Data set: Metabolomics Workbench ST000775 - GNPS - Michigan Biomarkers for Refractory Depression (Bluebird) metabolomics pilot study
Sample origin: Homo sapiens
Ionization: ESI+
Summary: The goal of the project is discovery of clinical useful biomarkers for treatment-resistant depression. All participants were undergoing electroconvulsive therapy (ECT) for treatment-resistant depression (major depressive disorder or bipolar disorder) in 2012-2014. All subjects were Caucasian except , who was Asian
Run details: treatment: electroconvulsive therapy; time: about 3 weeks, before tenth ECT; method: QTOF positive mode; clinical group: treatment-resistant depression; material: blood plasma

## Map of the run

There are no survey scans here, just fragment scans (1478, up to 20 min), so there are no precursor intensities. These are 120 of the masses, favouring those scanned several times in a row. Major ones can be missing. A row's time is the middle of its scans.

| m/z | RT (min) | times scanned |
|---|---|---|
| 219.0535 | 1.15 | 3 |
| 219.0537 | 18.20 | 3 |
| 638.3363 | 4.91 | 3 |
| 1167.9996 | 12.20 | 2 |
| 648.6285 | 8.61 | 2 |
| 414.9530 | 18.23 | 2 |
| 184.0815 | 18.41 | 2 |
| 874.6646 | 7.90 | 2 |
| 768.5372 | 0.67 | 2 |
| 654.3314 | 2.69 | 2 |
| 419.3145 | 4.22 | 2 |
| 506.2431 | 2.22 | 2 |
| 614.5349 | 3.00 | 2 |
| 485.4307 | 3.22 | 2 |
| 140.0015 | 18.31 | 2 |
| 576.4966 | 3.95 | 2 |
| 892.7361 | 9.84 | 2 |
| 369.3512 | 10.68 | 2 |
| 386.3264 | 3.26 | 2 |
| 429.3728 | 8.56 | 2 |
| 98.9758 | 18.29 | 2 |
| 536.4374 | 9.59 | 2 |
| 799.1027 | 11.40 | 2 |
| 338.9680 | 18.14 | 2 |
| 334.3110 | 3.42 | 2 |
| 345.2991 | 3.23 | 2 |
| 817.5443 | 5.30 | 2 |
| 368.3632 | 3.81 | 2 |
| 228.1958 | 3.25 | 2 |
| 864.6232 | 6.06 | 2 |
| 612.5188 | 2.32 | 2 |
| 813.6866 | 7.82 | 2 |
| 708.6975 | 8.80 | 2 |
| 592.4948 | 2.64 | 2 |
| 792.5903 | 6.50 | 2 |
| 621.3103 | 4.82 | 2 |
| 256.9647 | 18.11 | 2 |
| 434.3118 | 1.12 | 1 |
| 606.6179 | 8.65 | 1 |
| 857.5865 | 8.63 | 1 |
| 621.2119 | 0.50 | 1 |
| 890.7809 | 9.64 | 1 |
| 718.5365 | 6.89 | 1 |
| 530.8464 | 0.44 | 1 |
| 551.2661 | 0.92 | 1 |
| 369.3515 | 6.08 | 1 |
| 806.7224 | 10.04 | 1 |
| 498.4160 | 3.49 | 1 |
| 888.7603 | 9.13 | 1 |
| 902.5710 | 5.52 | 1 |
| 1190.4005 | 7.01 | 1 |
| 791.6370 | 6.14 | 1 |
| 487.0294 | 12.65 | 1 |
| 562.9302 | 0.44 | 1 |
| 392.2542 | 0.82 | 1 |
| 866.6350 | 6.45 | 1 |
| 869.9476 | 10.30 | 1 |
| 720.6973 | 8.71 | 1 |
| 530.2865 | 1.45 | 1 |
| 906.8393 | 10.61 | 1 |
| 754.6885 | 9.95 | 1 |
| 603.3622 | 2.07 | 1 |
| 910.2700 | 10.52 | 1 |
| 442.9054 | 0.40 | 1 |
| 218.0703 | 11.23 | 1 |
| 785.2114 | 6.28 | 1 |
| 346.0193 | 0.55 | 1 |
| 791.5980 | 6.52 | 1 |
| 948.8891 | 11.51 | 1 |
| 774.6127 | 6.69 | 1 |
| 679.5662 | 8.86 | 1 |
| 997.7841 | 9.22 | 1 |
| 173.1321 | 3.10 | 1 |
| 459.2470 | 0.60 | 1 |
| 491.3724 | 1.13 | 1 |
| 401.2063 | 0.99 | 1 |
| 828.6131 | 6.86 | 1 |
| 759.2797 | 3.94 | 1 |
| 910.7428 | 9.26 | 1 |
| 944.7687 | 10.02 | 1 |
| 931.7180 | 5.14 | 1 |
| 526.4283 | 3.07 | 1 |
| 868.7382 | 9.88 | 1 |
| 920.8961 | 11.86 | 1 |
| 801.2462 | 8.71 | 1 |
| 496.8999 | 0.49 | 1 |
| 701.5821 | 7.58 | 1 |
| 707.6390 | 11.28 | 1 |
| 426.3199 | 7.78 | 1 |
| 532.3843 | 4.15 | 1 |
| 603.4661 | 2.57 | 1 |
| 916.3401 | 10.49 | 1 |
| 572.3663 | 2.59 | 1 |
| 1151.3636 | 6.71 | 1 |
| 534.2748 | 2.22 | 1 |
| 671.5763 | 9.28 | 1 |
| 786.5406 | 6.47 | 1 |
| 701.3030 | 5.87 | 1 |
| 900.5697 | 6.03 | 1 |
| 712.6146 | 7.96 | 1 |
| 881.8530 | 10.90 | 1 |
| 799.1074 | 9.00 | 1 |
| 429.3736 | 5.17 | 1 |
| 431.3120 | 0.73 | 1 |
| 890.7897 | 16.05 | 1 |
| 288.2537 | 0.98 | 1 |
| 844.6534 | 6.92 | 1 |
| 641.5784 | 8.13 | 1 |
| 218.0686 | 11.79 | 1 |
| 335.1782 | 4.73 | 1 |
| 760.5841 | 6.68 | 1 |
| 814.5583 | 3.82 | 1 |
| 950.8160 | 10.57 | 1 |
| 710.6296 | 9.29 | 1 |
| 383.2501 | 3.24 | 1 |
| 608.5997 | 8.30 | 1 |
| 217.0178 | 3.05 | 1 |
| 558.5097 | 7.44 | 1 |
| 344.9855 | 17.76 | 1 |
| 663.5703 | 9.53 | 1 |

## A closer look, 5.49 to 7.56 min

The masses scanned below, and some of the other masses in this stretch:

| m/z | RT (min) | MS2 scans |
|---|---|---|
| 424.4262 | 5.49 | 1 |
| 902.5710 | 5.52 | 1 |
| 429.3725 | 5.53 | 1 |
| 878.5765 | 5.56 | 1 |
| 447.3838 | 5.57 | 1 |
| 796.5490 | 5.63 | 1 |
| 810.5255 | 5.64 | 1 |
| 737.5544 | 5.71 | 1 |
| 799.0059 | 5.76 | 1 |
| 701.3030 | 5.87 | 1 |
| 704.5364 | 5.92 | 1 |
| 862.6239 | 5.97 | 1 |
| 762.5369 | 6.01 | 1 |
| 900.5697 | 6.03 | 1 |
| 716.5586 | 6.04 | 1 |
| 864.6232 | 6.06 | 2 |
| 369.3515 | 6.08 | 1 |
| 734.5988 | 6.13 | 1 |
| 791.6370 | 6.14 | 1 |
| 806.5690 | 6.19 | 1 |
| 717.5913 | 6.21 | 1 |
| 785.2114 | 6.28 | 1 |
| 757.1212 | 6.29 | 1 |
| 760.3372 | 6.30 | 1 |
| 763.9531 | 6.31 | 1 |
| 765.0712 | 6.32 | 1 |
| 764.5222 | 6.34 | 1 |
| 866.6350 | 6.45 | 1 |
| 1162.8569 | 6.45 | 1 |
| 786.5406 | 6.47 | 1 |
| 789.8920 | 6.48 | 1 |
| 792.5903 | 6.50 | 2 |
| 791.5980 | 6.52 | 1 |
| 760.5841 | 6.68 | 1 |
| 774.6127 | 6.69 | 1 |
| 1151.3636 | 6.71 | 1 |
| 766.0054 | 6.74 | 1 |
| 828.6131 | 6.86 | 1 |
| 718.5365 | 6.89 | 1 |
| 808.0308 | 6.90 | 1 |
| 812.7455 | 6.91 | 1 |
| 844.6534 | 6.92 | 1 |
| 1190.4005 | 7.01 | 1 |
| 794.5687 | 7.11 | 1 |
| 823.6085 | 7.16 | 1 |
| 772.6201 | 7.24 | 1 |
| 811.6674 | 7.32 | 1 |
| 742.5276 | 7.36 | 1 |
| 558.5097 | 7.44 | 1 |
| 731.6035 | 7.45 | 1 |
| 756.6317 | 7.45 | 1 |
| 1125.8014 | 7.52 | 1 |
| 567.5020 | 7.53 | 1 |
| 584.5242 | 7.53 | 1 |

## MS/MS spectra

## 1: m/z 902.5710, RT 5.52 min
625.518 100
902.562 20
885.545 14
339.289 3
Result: C47H85NO13P+; most likely C47H81O13P as [M+NH4]+. No structure assigned. Likely class: Glycerophospholipids.
Fragment ions:
  885.545: C47H82O13P+

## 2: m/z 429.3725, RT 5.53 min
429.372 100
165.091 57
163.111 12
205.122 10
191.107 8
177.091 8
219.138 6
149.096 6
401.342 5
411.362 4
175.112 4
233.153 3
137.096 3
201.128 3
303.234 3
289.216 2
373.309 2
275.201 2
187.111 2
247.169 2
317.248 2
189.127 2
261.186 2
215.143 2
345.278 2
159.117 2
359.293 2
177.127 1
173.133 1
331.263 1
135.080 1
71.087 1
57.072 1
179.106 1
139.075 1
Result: The ion is C29H49O2+. Likely class: Prenol lipids.
Fragment ions:
  137.096: C9H13O+
  149.096: C10H13O+
  163.111: C11H15O+
  165.091: C10H13O2+
  175.112: C12H15O+
  177.091: C11H13O2+
  191.107: C12H15O2+
  201.128: C14H17O+
  205.122: C13H17O2+
  219.138: C14H19O2+
  233.153: C15H21O2+
  289.216: C19H29O2+
  303.234: C20H31O2+
  401.342: C27H45O2+
  411.362: C29H47O+
  429.372: precursor

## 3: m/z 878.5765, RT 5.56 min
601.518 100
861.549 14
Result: Lipid: PI 36:3 (C45H81O13P, [M+NH4]+).
Fragment ions:
  601.518: C39H69O4+
  861.549: C45H82O13P+

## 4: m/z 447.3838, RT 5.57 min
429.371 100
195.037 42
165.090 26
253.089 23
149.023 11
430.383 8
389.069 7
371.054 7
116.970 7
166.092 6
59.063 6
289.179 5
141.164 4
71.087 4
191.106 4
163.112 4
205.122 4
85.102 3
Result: [M+H]+ of C29H50O3; a weak lead is Tocopherylquinone, CC1=C(C)C(=O)C(CCC(C)(O)CCCC(C)CCCC(C)CCCC(C)C)=C(C)C1=O or something close to it.

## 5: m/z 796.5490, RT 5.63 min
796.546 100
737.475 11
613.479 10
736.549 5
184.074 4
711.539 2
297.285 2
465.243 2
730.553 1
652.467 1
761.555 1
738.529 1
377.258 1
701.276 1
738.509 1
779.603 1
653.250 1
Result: Lipid PC 34:2;O (C42H80NO9P, [M+Na]+); chains and positions are not fixed.
Fragment ions:
  737.475: C39H71NaO9P+
  796.546: precursor

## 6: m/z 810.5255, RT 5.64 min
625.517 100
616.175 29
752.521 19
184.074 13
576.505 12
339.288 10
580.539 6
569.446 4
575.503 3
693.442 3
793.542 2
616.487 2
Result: [M+H]+ of PS 38:5, C44H76NO10P (rule-based lipid annotation).
Fragment ions:
  339.288: C21H39O3+
  752.521: C42H75NO8P+

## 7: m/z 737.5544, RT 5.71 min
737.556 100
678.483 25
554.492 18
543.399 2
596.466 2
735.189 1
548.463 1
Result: C40H79N2NaO6P+; most likely C40H79N2O6P as [M+Na]+. No structure assigned.
Fragment ions:
  678.483: C37H70NNaO6P+
  737.556: precursor

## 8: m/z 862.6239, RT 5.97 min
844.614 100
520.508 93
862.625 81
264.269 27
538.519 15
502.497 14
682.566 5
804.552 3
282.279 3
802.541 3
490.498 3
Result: Hex2Cer 18:1;O2/16:0, C46H87NO13, [M+H]+ (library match). Compound class: dihexosylceramide.
Fragment ions:
  264.269: C18H34N+
  282.279: C18H36NO+
  502.497: C34H64NO+
  520.508: C34H66NO2+
  538.519: C34H68NO3+
  844.614: C46H86NO12+
  862.625: precursor

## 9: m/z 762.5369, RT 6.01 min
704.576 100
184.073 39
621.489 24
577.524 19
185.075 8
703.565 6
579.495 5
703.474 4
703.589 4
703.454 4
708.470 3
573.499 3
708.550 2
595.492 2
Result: Tentative composition C42H78NNaO7P+. Another ion of the same compound would help confirm this.

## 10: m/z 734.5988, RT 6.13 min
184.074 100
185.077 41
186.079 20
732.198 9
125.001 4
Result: C41H85NO7P+; most likely C41H84NO7P as [M+H]+. No structure assigned. Likely class: Glycerophospholipids.
Fragment ions:
  184.074: C5H15NO4P+

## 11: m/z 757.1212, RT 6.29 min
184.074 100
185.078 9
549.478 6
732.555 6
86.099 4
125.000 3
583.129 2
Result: Ranked ion formulas (unconfirmed): C32H30NaO20+, score 0.15. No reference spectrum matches.

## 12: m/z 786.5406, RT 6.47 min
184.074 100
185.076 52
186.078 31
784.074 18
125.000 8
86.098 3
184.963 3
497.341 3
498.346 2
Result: Tentative composition C42H78N2O9P+. The selected precursor is its M+1 isotope peak.

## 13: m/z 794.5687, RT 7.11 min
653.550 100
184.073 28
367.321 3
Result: Tentative composition C45H81NO8P+.

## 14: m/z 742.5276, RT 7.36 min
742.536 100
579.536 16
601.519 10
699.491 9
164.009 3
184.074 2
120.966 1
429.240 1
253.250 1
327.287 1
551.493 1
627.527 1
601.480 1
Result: Tentatively the lipid PE 34:0 (C39H78NO8P, [M+Na]+).
Fragment ions:
  164.009: C2H8NNaO4P+
  429.240: C20H39NaO6P+
  601.519: C37H70NaO4+
  699.491: C37H73NaO8P+
  742.536: precursor

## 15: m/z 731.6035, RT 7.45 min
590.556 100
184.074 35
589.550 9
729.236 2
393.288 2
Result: Ranked ion formulas (unconfirmed): C41H84N2O6P+, score 0.25. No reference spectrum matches.

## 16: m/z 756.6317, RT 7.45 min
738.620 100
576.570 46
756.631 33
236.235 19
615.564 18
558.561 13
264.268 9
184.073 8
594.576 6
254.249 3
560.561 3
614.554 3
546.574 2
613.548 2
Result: Mass differences fit H2O to 738.620, C6H12O6 to 576.570. No confident formula. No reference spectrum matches.

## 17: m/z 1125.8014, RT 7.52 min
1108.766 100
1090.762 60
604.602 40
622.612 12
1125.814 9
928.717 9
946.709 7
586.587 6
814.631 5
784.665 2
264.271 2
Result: The ion is C58H113N2O18+.

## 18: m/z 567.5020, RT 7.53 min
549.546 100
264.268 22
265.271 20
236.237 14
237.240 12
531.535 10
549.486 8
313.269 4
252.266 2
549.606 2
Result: The ion is C35H67O5+. Much of the strong signal is not assigned to this ion.

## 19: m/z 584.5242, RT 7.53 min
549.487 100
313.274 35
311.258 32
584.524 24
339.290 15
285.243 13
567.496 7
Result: Fragments are those of a diacylglycerol. Mass fits DG 32:1, C35H66O5, as [M+NH4]+.
Fragment ions:
  285.243: C17H33O3+
  311.258: C19H35O3+
  313.274: C19H37O3+
  339.290: C21H39O3+
  549.487: C35H65O4+
  567.496: C35H67O5+
  584.524: precursor

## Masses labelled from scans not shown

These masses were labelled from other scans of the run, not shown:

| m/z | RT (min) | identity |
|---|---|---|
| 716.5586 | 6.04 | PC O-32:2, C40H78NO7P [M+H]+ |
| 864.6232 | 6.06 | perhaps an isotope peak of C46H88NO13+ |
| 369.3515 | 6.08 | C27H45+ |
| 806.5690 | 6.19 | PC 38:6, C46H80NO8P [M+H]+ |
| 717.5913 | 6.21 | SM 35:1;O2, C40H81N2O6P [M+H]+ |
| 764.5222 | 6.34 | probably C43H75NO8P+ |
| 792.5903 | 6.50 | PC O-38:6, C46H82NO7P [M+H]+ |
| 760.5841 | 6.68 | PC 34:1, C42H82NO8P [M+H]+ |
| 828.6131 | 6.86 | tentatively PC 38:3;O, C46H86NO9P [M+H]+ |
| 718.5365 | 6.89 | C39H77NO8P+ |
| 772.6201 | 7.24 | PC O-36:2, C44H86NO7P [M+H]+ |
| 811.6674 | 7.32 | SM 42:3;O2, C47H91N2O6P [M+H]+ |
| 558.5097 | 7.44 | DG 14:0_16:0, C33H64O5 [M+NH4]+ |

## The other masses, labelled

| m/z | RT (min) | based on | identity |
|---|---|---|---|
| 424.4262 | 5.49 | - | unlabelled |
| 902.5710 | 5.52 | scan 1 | probably C47H81O13P [M+NH4]+ |
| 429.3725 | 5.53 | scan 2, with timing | probably [M+H-H2O]+ of the molecule that gives 447.3838 (tentatively Tocopherylquinone or an isomer) |
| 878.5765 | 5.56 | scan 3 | PI 36:3, C45H81O13P [M+NH4]+ |
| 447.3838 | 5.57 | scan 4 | tentatively Tocopherylquinone or an isomer, C29H50O3 [M+H]+ |
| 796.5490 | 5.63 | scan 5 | PC 34:2;O, C42H80NO9P [M+Na]+ |
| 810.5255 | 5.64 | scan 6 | PS 38:5, C44H76NO10P [M+H]+ |
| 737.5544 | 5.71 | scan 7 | probably C40H79N2O6P [M+Na]+ |
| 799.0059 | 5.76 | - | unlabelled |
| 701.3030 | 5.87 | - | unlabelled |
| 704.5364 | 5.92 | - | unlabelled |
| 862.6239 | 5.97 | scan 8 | putatively Hex2Cer 18:1;O2/16:0, C46H87NO13 [M+H]+ |
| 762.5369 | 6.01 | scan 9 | tentatively C42H78NNaO7P+ |
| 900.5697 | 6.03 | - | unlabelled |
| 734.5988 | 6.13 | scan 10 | probably C41H84NO7P [M+H]+ |
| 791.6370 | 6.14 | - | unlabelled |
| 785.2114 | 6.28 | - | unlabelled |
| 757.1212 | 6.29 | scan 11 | unlabelled |
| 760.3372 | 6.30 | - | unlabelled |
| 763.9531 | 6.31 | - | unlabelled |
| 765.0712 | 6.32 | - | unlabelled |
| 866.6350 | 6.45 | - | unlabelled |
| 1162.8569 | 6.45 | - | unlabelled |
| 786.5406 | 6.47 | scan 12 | perhaps an isotope peak of C42H78N2O9P+ |
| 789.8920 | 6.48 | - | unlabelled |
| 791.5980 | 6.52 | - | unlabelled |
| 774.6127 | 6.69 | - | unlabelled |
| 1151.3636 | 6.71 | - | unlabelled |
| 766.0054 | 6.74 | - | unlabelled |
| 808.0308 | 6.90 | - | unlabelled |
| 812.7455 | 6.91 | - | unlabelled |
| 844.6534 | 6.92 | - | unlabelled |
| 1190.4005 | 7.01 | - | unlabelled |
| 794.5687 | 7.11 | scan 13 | tentatively C45H81NO8P+ |
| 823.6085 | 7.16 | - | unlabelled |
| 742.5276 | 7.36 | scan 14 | tentatively PE 34:0, C39H78NO8P [M+Na]+ |
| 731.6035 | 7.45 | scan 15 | unlabelled |
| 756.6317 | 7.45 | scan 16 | unlabelled |
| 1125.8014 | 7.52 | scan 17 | probably C58H113N2O18+ |
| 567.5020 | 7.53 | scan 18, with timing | probably [M+H]+ of the molecule that gives 584.5242 (DG 32:1) |
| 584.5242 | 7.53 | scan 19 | DG 32:1, C35H66O5 [M+NH4]+ |

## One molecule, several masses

- At 5.57 min, 2 masses probably come from one molecule, tentatively Tocopherylquinone or an isomer (C29H50O3): 447.3838 [M+H]+ and 429.3725 [M+H-H2O]+.
- At 7.53 min, 2 masses probably come from one molecule, DG 32:1 (C35H66O5): 584.5242 [M+NH4]+ and 567.5020 [M+H]+.